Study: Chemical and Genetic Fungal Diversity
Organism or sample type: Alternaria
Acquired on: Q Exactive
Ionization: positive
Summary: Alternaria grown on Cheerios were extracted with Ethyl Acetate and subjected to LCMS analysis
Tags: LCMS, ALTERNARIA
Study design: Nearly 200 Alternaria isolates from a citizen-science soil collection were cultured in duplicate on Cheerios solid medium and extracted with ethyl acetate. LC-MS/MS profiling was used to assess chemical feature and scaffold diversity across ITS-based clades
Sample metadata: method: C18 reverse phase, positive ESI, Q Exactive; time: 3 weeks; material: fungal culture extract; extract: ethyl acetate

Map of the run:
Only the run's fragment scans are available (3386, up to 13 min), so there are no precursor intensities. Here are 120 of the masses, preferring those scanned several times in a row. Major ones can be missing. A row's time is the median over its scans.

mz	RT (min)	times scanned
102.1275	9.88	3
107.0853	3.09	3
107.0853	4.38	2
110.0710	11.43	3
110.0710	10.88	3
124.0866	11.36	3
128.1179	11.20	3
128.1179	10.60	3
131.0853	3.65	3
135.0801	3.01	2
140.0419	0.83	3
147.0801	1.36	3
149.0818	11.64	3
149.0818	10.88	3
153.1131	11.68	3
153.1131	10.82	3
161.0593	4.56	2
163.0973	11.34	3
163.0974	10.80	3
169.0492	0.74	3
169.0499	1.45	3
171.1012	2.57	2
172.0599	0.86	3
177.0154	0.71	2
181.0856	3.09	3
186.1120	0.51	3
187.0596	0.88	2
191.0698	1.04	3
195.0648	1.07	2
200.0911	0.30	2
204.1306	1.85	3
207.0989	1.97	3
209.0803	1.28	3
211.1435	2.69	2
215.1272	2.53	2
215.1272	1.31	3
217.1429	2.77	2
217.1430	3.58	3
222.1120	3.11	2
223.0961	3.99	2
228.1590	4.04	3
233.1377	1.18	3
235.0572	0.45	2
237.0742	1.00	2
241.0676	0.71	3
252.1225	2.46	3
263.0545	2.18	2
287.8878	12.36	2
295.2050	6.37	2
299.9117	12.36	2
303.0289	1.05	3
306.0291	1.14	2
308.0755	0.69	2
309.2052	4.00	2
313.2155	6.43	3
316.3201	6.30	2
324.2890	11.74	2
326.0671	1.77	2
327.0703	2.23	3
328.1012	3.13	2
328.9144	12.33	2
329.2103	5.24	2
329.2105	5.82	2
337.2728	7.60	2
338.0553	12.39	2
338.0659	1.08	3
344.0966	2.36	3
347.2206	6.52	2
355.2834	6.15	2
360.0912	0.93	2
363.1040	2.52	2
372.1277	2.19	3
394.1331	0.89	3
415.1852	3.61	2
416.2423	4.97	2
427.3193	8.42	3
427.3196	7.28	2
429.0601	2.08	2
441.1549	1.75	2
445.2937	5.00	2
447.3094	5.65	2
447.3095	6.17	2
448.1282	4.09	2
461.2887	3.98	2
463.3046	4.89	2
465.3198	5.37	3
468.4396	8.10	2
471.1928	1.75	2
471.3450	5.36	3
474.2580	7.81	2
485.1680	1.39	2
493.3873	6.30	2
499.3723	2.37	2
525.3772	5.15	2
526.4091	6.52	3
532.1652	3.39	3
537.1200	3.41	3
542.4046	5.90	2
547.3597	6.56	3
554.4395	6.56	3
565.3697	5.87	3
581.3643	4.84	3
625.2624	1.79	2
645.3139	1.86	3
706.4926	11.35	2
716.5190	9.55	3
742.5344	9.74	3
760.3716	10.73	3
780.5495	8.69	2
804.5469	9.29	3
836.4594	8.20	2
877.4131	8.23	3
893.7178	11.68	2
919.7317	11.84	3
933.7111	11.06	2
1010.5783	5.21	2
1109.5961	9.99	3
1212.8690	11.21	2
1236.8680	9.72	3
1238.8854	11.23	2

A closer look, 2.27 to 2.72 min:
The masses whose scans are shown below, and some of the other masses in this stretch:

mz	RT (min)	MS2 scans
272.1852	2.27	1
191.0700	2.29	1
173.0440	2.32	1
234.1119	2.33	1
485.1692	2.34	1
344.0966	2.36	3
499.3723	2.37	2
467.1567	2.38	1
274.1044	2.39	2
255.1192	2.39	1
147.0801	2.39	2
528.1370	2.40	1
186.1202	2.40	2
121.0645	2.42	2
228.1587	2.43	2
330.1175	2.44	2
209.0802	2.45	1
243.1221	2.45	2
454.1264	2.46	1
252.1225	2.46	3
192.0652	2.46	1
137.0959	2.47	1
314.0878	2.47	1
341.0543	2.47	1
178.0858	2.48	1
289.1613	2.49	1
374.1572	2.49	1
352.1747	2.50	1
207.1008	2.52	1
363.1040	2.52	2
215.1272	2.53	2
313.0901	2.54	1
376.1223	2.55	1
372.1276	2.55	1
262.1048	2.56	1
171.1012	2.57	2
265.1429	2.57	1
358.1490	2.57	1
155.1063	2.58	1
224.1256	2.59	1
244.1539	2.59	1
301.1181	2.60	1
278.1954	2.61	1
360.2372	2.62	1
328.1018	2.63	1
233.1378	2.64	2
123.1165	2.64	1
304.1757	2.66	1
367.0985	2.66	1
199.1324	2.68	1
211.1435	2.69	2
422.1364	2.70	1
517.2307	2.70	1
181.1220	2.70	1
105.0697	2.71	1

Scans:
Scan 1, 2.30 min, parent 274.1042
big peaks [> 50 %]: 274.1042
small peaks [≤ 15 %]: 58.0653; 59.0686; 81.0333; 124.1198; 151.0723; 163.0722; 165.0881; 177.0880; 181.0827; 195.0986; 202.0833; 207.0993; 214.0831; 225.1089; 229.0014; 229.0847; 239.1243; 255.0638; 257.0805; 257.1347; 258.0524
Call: C13H17NNaO4+; most likely C13H17NO4 as [M+Na]+. No structure assigned. Confidence 0.81.
Annotated peaks:
- 58.0653: C3H8N+
- 81.0333: C5H5O+
- 151.0723: C7H12NaO2+
- 163.0722: C8H12NaO2+
- 165.0881: C8H14NaO2+
- 177.0880: C9H14NaO2+
- 181.0827: C8H14NaO3+
- 202.0833: C10H13NNaO2+
- 207.0993: C10H16NaO3+
- 214.0831: C11H13NNaO2+
- 274.1042: C13H17NNaO4+ (precursor)

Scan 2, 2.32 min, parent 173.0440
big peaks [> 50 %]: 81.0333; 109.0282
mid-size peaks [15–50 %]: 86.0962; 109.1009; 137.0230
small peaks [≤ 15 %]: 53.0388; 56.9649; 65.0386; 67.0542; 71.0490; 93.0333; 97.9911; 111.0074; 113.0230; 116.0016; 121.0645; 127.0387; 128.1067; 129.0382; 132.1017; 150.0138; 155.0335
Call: Mass differences fit 2 H2O to 137.0230, CH2O2 + H2O to 109.0282. Fragments with one fitting formula: 155.0335 C7H7O4+, 127.0387 C6H7O3+, 113.0230 C5H5O3+, 111.0074 C5H3O3+, 109.0282 C6H5O2+, 93.0333 C6H5O+, 81.0333 C5H5O+, 71.0490 C4H7O+, 67.0542 C5H7+, 65.0386 C5H5+, 53.0388 C4H5+. Formula: undetermined. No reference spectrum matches.

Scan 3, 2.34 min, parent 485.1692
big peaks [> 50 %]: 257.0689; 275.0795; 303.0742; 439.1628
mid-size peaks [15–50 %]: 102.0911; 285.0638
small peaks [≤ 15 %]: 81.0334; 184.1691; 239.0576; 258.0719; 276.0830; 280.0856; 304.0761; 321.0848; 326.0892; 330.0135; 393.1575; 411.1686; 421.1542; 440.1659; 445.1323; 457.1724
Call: Mass differences fit CH2O2 to 439.1628. Fragments with one fitting formula: 102.0911 C5H12NO+, 81.0334 C5H5O+. Tentative formulas, best first: C20H29N4O8S+ 0.16. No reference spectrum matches.

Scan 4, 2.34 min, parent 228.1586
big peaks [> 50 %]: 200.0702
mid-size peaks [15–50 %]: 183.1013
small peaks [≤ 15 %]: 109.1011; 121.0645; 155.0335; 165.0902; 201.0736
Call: C12H22NO3+; most likely C12H18O3 as [M+NH4]+. No structure assigned.

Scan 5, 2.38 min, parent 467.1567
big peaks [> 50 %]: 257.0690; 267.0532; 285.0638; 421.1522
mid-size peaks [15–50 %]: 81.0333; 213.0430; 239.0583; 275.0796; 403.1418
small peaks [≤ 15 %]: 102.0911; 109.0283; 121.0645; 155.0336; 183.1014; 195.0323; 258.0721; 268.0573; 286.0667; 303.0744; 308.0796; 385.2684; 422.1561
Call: Mass differences fit CH2O2 to 421.1522, CH2O2 + H2O to 403.1418. Fragments with one fitting formula: 155.0336 C7H7O4+, 121.0645 C8H9O+, 109.0283 C6H5O2+, 102.0911 C5H12NO+, 81.0333 C5H5O+. Formula: undetermined. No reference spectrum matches.

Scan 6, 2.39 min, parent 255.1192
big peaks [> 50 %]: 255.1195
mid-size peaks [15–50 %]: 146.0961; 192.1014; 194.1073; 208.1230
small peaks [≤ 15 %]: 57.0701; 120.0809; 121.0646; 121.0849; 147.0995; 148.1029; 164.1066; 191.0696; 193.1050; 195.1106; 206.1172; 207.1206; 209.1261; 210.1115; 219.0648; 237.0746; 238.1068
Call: Fragments with one fitting formula: 164.1066 C10H14NO+, 57.0701 C4H9+. Formula: undetermined. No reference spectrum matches.

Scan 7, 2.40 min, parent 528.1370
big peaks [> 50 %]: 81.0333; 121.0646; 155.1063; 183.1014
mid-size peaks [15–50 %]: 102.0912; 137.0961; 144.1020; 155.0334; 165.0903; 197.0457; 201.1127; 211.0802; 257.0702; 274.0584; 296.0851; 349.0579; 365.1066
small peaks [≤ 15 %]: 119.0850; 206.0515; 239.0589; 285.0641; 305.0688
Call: Fragments with one fitting formula: 155.1063 C9H15O2+, 155.0334 C7H7O4+, 144.1020 C7H14NO2+, 137.0961 C9H13O+, 121.0646 C8H9O+, 119.0850 C9H11+, 102.0912 C5H12NO+, 81.0333 C5H5O+. Formula: undetermined. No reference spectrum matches.

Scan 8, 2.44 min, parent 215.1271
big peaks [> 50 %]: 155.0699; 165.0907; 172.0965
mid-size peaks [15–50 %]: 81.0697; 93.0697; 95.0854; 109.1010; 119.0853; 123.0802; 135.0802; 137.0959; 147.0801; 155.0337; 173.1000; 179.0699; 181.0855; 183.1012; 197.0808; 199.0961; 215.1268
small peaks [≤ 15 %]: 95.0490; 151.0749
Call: C11H19O4+; most likely C11H18O4 as [M+H]+. No structure assigned. Confidence 0.92.
Annotated peaks:
- 81.0697: C6H9+
- 93.0697: C7H9+
- 95.0490: C6H7O+
- 95.0854: C7H11+
- 109.1010: C8H13+
- 119.0853: C9H11+
- 123.0802: C8H11O+
- 135.0802: C9H11O+
- 137.0959: C9H13O+
- 147.0801: C10H11O+
- 151.0749: C9H11O2+
- 155.0699: C8H11O3+
- 165.0907: C10H13O2+
- 181.0855: C10H13O3+
- 183.1012: C10H15O3+
- 199.0961: C10H15O4+
- 215.1268: C11H19O4+ (precursor)

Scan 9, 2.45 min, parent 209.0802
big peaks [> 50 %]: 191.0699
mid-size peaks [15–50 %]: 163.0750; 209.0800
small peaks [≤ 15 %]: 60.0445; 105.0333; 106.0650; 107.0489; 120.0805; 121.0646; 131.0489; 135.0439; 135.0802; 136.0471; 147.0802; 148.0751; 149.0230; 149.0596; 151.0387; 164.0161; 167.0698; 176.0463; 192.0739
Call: Level 3: related to the [M+H]+ ion of 1-acetyl-2,4-dimethoxybenzene, COc1ccc(C(C)=O)c(OC)c1, with +CO (+27.9949 Da). Formula C11H12O4, [M+H]+. The scaffold is a hypothesis.
Annotated peaks:
- 107.0489: C7H7O+
- 121.0646: C8H9O+
- 131.0489: C9H7O+
- 135.0439: C8H7O2+
- 135.0802: C9H11O+
- 149.0596: C9H9O2+
- 163.0750: C10H11O2+
- 167.0698: C9H11O3+
- 191.0699: C11H11O3+
- 209.0800: C11H13O4+ (precursor)

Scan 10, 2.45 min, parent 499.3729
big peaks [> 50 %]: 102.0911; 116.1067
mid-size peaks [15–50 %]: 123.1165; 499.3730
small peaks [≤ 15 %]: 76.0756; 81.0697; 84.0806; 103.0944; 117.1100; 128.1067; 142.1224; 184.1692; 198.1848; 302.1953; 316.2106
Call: C27H51N2O6+; most likely C27H50N2O6 as [M+H]+. No structure assigned. Confidence 0.97.
Annotated peaks:
- 81.0697: C6H9+
- 84.0806: C5H10N+
- 102.0911: C5H12NO+
- 116.1067: C6H14NO+
- 123.1165: C9H15+
- 128.1067: C7H14NO+
- 142.1224: C8H16NO+
- 184.1692: C11H22NO+
- 302.1953: C15H28NO5+
- 499.3730: C27H51N2O6+ (precursor)

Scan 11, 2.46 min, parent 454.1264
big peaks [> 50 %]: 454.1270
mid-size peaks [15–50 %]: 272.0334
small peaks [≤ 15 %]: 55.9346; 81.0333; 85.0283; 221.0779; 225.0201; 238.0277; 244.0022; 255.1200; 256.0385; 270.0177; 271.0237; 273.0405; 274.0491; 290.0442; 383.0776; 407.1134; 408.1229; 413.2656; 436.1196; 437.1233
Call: Reads as iron adduct ion (FeC18H28N3O7+). This scan alone may not settle the call. Confidence 0.74.

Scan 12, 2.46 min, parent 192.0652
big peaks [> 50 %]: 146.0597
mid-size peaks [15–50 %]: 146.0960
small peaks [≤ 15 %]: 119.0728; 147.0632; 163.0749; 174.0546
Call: [M+H]+ of C10H9NO3, probably (2-oxo-2,3-dihydro-1H-indol-3-yl)acetic acid, O=C(O)CC1C(O)=Nc2ccccc21. Confidence 0.76.
Chance of each structure for C10H9NO3 [M+H]+:
- (2-oxo-2,3-dihydro-1H-indol-3-yl)acetic acid, O=C(O)CC1C(O)=Nc2ccccc21, p=0.76
- 4-hydroxy-1,2-dihydroquinoline-2-carboxylic acid, O=C(O)C1C=C(O)c2ccccc2N1, p=0.03
- not listed, p=0.21
Annotated peaks:
- 146.0597: C9H8NO+
- 174.0546: C10H8NO2+

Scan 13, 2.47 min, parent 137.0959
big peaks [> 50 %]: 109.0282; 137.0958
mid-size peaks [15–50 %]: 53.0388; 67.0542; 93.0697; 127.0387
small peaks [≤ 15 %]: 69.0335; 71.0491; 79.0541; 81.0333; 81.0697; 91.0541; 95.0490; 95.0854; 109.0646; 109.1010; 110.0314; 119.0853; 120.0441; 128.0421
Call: Ion formula C9H13O+; adduct and structure open.

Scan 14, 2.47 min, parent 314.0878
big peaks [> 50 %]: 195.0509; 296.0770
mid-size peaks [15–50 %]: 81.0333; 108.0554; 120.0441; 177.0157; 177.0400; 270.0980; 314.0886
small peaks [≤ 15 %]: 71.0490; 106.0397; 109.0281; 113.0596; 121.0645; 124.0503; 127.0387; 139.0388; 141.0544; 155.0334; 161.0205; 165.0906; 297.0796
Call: Tentatively 4-[(2,4-dioxo-1H-pteridin-6-yl)methylamino]benzoic acid, O=C(O)c1ccc(NCc2cnc3[nH]c(=O)[nH]c(=O)c3n2)cc1 (C14H11N5O4, [M+H]+). Confidence 0.65. Likely class: Pteridines and derivatives.
Chance of each structure for C14H11N5O4 [M+H]+:
- 4-[(2,4-dioxo-1H-pteridin-6-yl)methylamino]benzoic acid, O=C(O)c1ccc(NCc2cnc3[nH]c(=O)[nH]c(=O)c3n2)cc1, p=0.65
- not listed, p=0.35
Annotated peaks:
- 71.0490: C4H7O+
- 81.0333: C5H5O+
- 106.0397: C5H4N3+
- 108.0554: C5H6N3+
- 109.0281: C6H5O2+
- 120.0441: C7H6NO+
- 121.0645: C8H9O+
- 124.0503: C5H6N3O+
- 127.0387: C6H7O3+
- 139.0388: C7H7O3+
- 155.0334: C7H7O4+
- 177.0400: C7H5N4O2+
- 195.0509: C7H7N4O3+
- 270.0980: C13H12N5O2+
- 296.0770: C14H10N5O3+
- 314.0886: C14H12N5O4+ (precursor)

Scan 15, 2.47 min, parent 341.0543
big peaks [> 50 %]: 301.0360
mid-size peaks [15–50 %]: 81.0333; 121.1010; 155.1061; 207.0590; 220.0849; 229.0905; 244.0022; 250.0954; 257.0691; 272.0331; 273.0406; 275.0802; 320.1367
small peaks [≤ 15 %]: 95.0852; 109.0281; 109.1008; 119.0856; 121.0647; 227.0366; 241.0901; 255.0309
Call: Fragments with one fitting formula: 155.1061 C9H15O2+, 121.0647 C8H9O+, 119.0856 C9H11+, 109.1008 C8H13+, 109.0281 C6H5O2+, 95.0852 C7H11+, 81.0333 C5H5O+. Formula: undetermined. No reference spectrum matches.

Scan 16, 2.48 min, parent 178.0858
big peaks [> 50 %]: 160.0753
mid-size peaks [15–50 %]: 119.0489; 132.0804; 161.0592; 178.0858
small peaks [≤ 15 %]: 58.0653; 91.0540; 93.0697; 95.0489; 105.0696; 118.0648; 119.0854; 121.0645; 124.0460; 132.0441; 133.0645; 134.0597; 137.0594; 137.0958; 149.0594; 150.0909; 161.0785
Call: Ion formula C10H12NO2+; adduct and structure open. Confidence 1.00.
Chance of each structure for C10H11NO2 [M+H]+:
- 5-Hydroxytryptophol, OCCc1c[nH]c2ccc(O)cc12, p=0.11
- 2-(1H-indol-3-yl)ethane-1,1-diol, OC(O)Cc1c[nH]c2ccccc12, p=0.04
- not listed, p=0.85
Annotated peaks:
- 58.0653: C3H8N+
- 91.0540: C7H7+
- 93.0697: C7H9+
- 95.0489: C6H7O+
- 105.0696: C8H9+
- 119.0489: C8H7O+
- 121.0645: C8H9O+
- 132.0441: C8H6NO+
- 132.0804: C9H10N+
- 133.0645: C9H9O+
- 134.0597: C8H8NO+
- 137.0594: C8H9O2+
- 149.0594: C9H9O2+
- 150.0909: C9H12NO+
- 160.0753: C10H10NO+
- 161.0592: C10H9O2+
- 178.0858: C10H12NO2+ (precursor)

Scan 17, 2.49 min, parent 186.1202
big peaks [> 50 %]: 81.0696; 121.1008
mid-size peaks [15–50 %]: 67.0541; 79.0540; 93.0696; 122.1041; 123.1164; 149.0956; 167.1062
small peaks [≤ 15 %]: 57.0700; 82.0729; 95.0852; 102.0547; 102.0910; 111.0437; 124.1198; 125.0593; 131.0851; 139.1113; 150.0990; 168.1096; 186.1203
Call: C10H17O3+; most likely C10H16O3 as [M+H]+. No structure assigned. The selected precursor is its M+1 isotope peak. Confidence 0.88.

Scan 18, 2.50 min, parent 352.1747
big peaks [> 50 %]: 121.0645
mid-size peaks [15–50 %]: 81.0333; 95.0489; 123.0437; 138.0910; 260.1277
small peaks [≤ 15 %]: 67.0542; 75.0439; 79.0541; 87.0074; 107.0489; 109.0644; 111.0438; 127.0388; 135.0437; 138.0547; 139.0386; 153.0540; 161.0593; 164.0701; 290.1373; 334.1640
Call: C18H26NO6+; most likely C18H25NO6 as [M+H]+. No structure assigned. Confidence 0.91. Likely class: Phenols.
Chance of each structure for C18H25NO6 [M+H]+:
- CC(O)C(O)C(O)C(O)C=CC=CC(=O)NCCc1ccc(O)cc1 (in silico), p=0.21
- not listed, p=0.79
Annotated peaks:
- 67.0542: C5H7+
- 75.0439: C3H7O2+
- 79.0541: C6H7+
- 81.0333: C5H5O+
- 87.0074: C3H3O3+
- 95.0489: C6H7O+
- 107.0489: C7H7O+
- 109.0644: C7H9O+
- 111.0438: C6H7O2+
- 121.0645: C8H9O+
- 123.0437: C7H7O2+
- 127.0388: C6H7O3+
- 135.0437: C8H7O2+
- 138.0547: C7H8NO2+
- 138.0910: C8H12NO+
- 139.0386: C7H7O3+
- 153.0540: C8H9O3+
- 161.0593: C10H9O2+
- 164.0701: C9H10NO2+
- 260.1277: C15H18NO3+
- 290.1373: C16H20NO4+
- 334.1640: C18H24NO5+

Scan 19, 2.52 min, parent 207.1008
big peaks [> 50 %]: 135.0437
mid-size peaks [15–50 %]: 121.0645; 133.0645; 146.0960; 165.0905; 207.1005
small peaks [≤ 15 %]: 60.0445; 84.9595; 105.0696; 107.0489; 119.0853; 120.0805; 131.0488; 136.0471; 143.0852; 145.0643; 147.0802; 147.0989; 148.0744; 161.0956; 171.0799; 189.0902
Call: Formula only (level 4): ion C12H15O3+; adduct uncertain.
Annotated peaks:
- 105.0696: C8H9+
- 107.0489: C7H7O+
- 119.0853: C9H11+
- 121.0645: C8H9O+
- 131.0488: C9H7O+
- 133.0645: C9H9O+
- 135.0437: C8H7O2+
- 143.0852: C11H11+
- 145.0643: C10H9O+
- 147.0802: C10H11O+
- 161.0956: C11H13O+
- 165.0905: C10H13O2+
- 171.0799: C12H11O+
- 189.0902: C12H13O2+
- 207.1005: C12H15O3+ (precursor)

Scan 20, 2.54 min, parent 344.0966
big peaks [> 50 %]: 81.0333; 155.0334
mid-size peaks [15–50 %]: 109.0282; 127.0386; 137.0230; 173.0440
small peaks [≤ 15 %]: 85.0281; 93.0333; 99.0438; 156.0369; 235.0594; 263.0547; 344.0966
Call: Ion formula C14H18NO9+; adduct and structure open. Confidence 0.98.
Annotated peaks:
- 81.0333: C5H5O+
- 109.0282: C6H5O2+
- 127.0386: C6H7O3+
- 137.0230: C7H5O3+
- 155.0334: C7H7O4+
- 173.0440: C7H9O5+
- 344.0966: C14H18NO9+ (precursor)

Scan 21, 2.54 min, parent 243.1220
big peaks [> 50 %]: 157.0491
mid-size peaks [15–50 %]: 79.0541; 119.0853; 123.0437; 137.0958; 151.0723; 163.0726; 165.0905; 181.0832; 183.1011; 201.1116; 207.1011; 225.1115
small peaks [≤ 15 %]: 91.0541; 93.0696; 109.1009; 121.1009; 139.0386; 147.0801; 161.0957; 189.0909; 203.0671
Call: C12H19O5+; most likely C12H18O5 as [M+H]+. No structure assigned. Confidence 0.94.
Annotated peaks:
- 79.0541: C6H7+
- 91.0541: C7H7+
- 93.0696: C7H9+
- 109.1009: C8H13+
- 119.0853: C9H11+
- 123.0437: C7H7O2+
- 137.0958: C9H13O+
- 139.0386: C7H7O3+
- 147.0801: C10H11O+
- 157.0491: C7H9O4+
- 161.0957: C11H13O+
- 165.0905: C10H13O2+
- 183.1011: C10H15O3+
- 189.0909: C12H13O2+
- 201.1116: C10H17O4+
- 207.1011: C12H15O3+
- 225.1115: C12H17O4+

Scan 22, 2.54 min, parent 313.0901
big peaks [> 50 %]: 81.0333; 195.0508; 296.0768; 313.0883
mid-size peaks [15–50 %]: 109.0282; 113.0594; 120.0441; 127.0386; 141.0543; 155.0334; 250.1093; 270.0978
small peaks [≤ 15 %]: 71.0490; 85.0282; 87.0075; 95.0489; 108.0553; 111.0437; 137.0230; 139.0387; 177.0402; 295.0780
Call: Fragments with one fitting formula: 155.0334 C7H7O4+, 141.0543 C7H9O3+, 139.0387 C7H7O3+, 127.0386 C6H7O3+, 113.0594 C6H9O2+, 111.0437 C6H7O2+, 109.0282 C6H5O2+, 108.0553 C5H6N3+, 95.0489 C6H7O+, 87.0075 C3H3O3+, 85.0282 C4H5O2+, 81.0333 C5H5O+, 71.0490 C4H7O+. Formula: undetermined. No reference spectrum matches.

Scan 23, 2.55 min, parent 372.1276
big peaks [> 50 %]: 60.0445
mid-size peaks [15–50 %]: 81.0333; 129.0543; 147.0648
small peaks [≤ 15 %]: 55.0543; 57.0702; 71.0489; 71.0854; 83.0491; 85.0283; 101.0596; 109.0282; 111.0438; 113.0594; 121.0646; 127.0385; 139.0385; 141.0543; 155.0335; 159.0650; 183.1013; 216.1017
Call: Tentative composition C16H22NO9+. Confidence 0.71.
Annotated peaks:
- 57.0702: C4H9+
- 60.0445: C2H6NO+
- 71.0854: C5H11+
- 81.0333: C5H5O+
- 101.0596: C5H9O2+
- 109.0282: C6H5O2+
- 111.0438: C6H7O2+
- 121.0646: C8H9O+
- 127.0385: C6H7O3+
- 129.0543: C6H9O3+
- 141.0543: C7H9O3+
- 147.0648: C6H11O4+
- 155.0335: C7H7O4+
- 159.0650: C7H11O4+
- 216.1017: C13H14NO2+

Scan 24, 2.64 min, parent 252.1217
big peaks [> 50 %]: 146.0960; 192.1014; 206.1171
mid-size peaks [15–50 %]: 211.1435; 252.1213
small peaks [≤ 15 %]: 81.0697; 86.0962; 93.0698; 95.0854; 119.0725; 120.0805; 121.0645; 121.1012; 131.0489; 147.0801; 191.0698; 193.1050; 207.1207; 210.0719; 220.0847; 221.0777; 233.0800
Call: This mass peaks at the same time as that of scan 1, and together they fit one molecule, C13H17NO4, as [M+Na]+ there and [M+H]+ here. That would make the ion C13H18NO4+.
Annotated peaks:
- 81.0697: C6H9+
- 86.0962: C5H12N+
- 120.0805: C8H10N+
- 121.0645: C8H9O+
- 146.0960: C10H12N+
- 191.0698: C11H11O3+
- 192.1014: C11H14NO2+
- 206.1171: C12H16NO2+
- 252.1213: C13H18NO4+ (precursor)

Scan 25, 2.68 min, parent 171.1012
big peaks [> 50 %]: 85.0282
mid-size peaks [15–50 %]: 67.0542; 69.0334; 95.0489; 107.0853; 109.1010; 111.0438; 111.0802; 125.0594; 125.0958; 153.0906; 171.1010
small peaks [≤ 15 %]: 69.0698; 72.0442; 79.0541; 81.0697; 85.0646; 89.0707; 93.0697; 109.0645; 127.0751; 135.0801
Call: Ion formula C9H15O3+; adduct and structure open. Confidence 1.00.
Annotated peaks:
- 67.0542: C5H7+
- 69.0334: C4H5O+
- 69.0698: C5H9+
- 79.0541: C6H7+
- 81.0697: C6H9+
- 85.0282: C4H5O2+
- 85.0646: C5H9O+
- 93.0697: C7H9+
- 95.0489: C6H7O+
- 107.0853: C8H11+
- 109.0645: C7H9O+
- 109.1010: C8H13+
- 111.0438: C6H7O2+
- 111.0802: C7H11O+
- 125.0594: C7H9O2+
- 125.0958: C8H13O+
- 127.0751: C7H11O2+
- 135.0801: C9H11O+
- 153.0906: C9H13O2+
- 171.1010: C9H15O3+ (precursor)

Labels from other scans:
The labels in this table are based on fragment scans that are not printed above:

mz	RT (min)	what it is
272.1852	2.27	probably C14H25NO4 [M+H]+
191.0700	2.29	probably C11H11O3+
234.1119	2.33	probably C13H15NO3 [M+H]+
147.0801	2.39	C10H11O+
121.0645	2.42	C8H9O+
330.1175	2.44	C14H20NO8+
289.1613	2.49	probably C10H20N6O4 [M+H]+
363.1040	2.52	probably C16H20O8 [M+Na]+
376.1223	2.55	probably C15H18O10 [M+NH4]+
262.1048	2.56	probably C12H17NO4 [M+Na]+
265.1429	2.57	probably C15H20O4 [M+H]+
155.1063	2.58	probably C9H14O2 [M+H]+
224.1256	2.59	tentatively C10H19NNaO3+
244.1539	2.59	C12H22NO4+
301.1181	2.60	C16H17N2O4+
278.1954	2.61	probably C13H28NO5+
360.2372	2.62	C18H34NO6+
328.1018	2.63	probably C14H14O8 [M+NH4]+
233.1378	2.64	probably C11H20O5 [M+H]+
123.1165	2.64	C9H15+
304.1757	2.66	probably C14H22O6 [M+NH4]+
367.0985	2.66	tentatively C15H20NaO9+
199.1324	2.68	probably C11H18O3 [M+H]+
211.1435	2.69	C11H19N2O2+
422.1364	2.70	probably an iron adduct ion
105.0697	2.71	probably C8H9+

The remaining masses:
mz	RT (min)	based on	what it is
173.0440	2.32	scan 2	unlabelled
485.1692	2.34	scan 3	unlabelled
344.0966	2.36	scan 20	C14H18NO9+
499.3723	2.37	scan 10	probably C27H50N2O6 [M+H]+
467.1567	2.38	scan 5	unlabelled
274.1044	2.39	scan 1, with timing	probably [M+Na]+ of the molecule that gives 252.1225 (C13H17NO4)
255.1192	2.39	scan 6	unlabelled
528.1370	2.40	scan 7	unlabelled
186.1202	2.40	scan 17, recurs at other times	perhaps an isotope peak of C10H17O3+ (perhaps background, or a peak's tail)
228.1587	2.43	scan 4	probably C12H18O3 [M+NH4]+
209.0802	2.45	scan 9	probably C11H12O4 [M+H]+
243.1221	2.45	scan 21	probably C12H18O5 [M+H]+
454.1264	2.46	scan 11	probably an iron adduct ion
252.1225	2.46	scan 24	probably C13H17NO4 [M+H]+
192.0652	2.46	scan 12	likely (2-oxo-2,3-dihydro-1H-indol-3-yl)acetic acid, C10H9NO3 [M+H]+
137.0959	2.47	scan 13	probably C9H13O+
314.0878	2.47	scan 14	tentatively 4-[(2,4-dioxo-1H-pteridin-6-yl)methylamino]benzoic acid, C14H11N5O4 [M+H]+
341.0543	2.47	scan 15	unlabelled
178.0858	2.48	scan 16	C10H12NO2+
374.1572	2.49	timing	probably [M+Na]+ of the molecule that gives 352.1747 (C18H25NO6)
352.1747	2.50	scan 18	probably C18H25NO6 [M+H]+
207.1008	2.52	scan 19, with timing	probably [M+H-2H2O]+ of the molecule that gives 243.1221 (C12H18O5)
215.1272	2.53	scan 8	probably C11H18O4 [M+H]+
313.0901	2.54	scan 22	unlabelled
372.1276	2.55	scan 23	tentatively C16H22NO9+
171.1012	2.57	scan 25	C9H15O3+
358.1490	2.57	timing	probably [M+NH4]+ of the molecule that gives 363.1040 (C16H20O8)
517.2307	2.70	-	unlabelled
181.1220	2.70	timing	probably [M+H-H2O]+ of the molecule that gives 199.1324 (C11H18O3)

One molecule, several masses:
- At 2.45 min, 2 masses probably come from one molecule, C12H18O5: 243.1221 [M+H]+ and 207.1008 [M+H-2H2O]+.
- At 2.46 min, 2 masses probably come from one molecule, C13H17NO4: 252.1225 [M+H]+ and 274.1044 [M+Na]+.
- At 2.50 min, 2 masses probably come from one molecule, C18H25NO6: 352.1747 [M+H]+ and 374.1572 [M+Na]+.
- At 2.52 min, 2 masses probably come from one molecule, C16H20O8: 363.1040 [M+Na]+ and 358.1490 [M+NH4]+.
- At 2.68 min, 2 masses probably come from one molecule, C11H18O3: 199.1324 [M+H]+ and 181.1220 [M+H-H2O]+.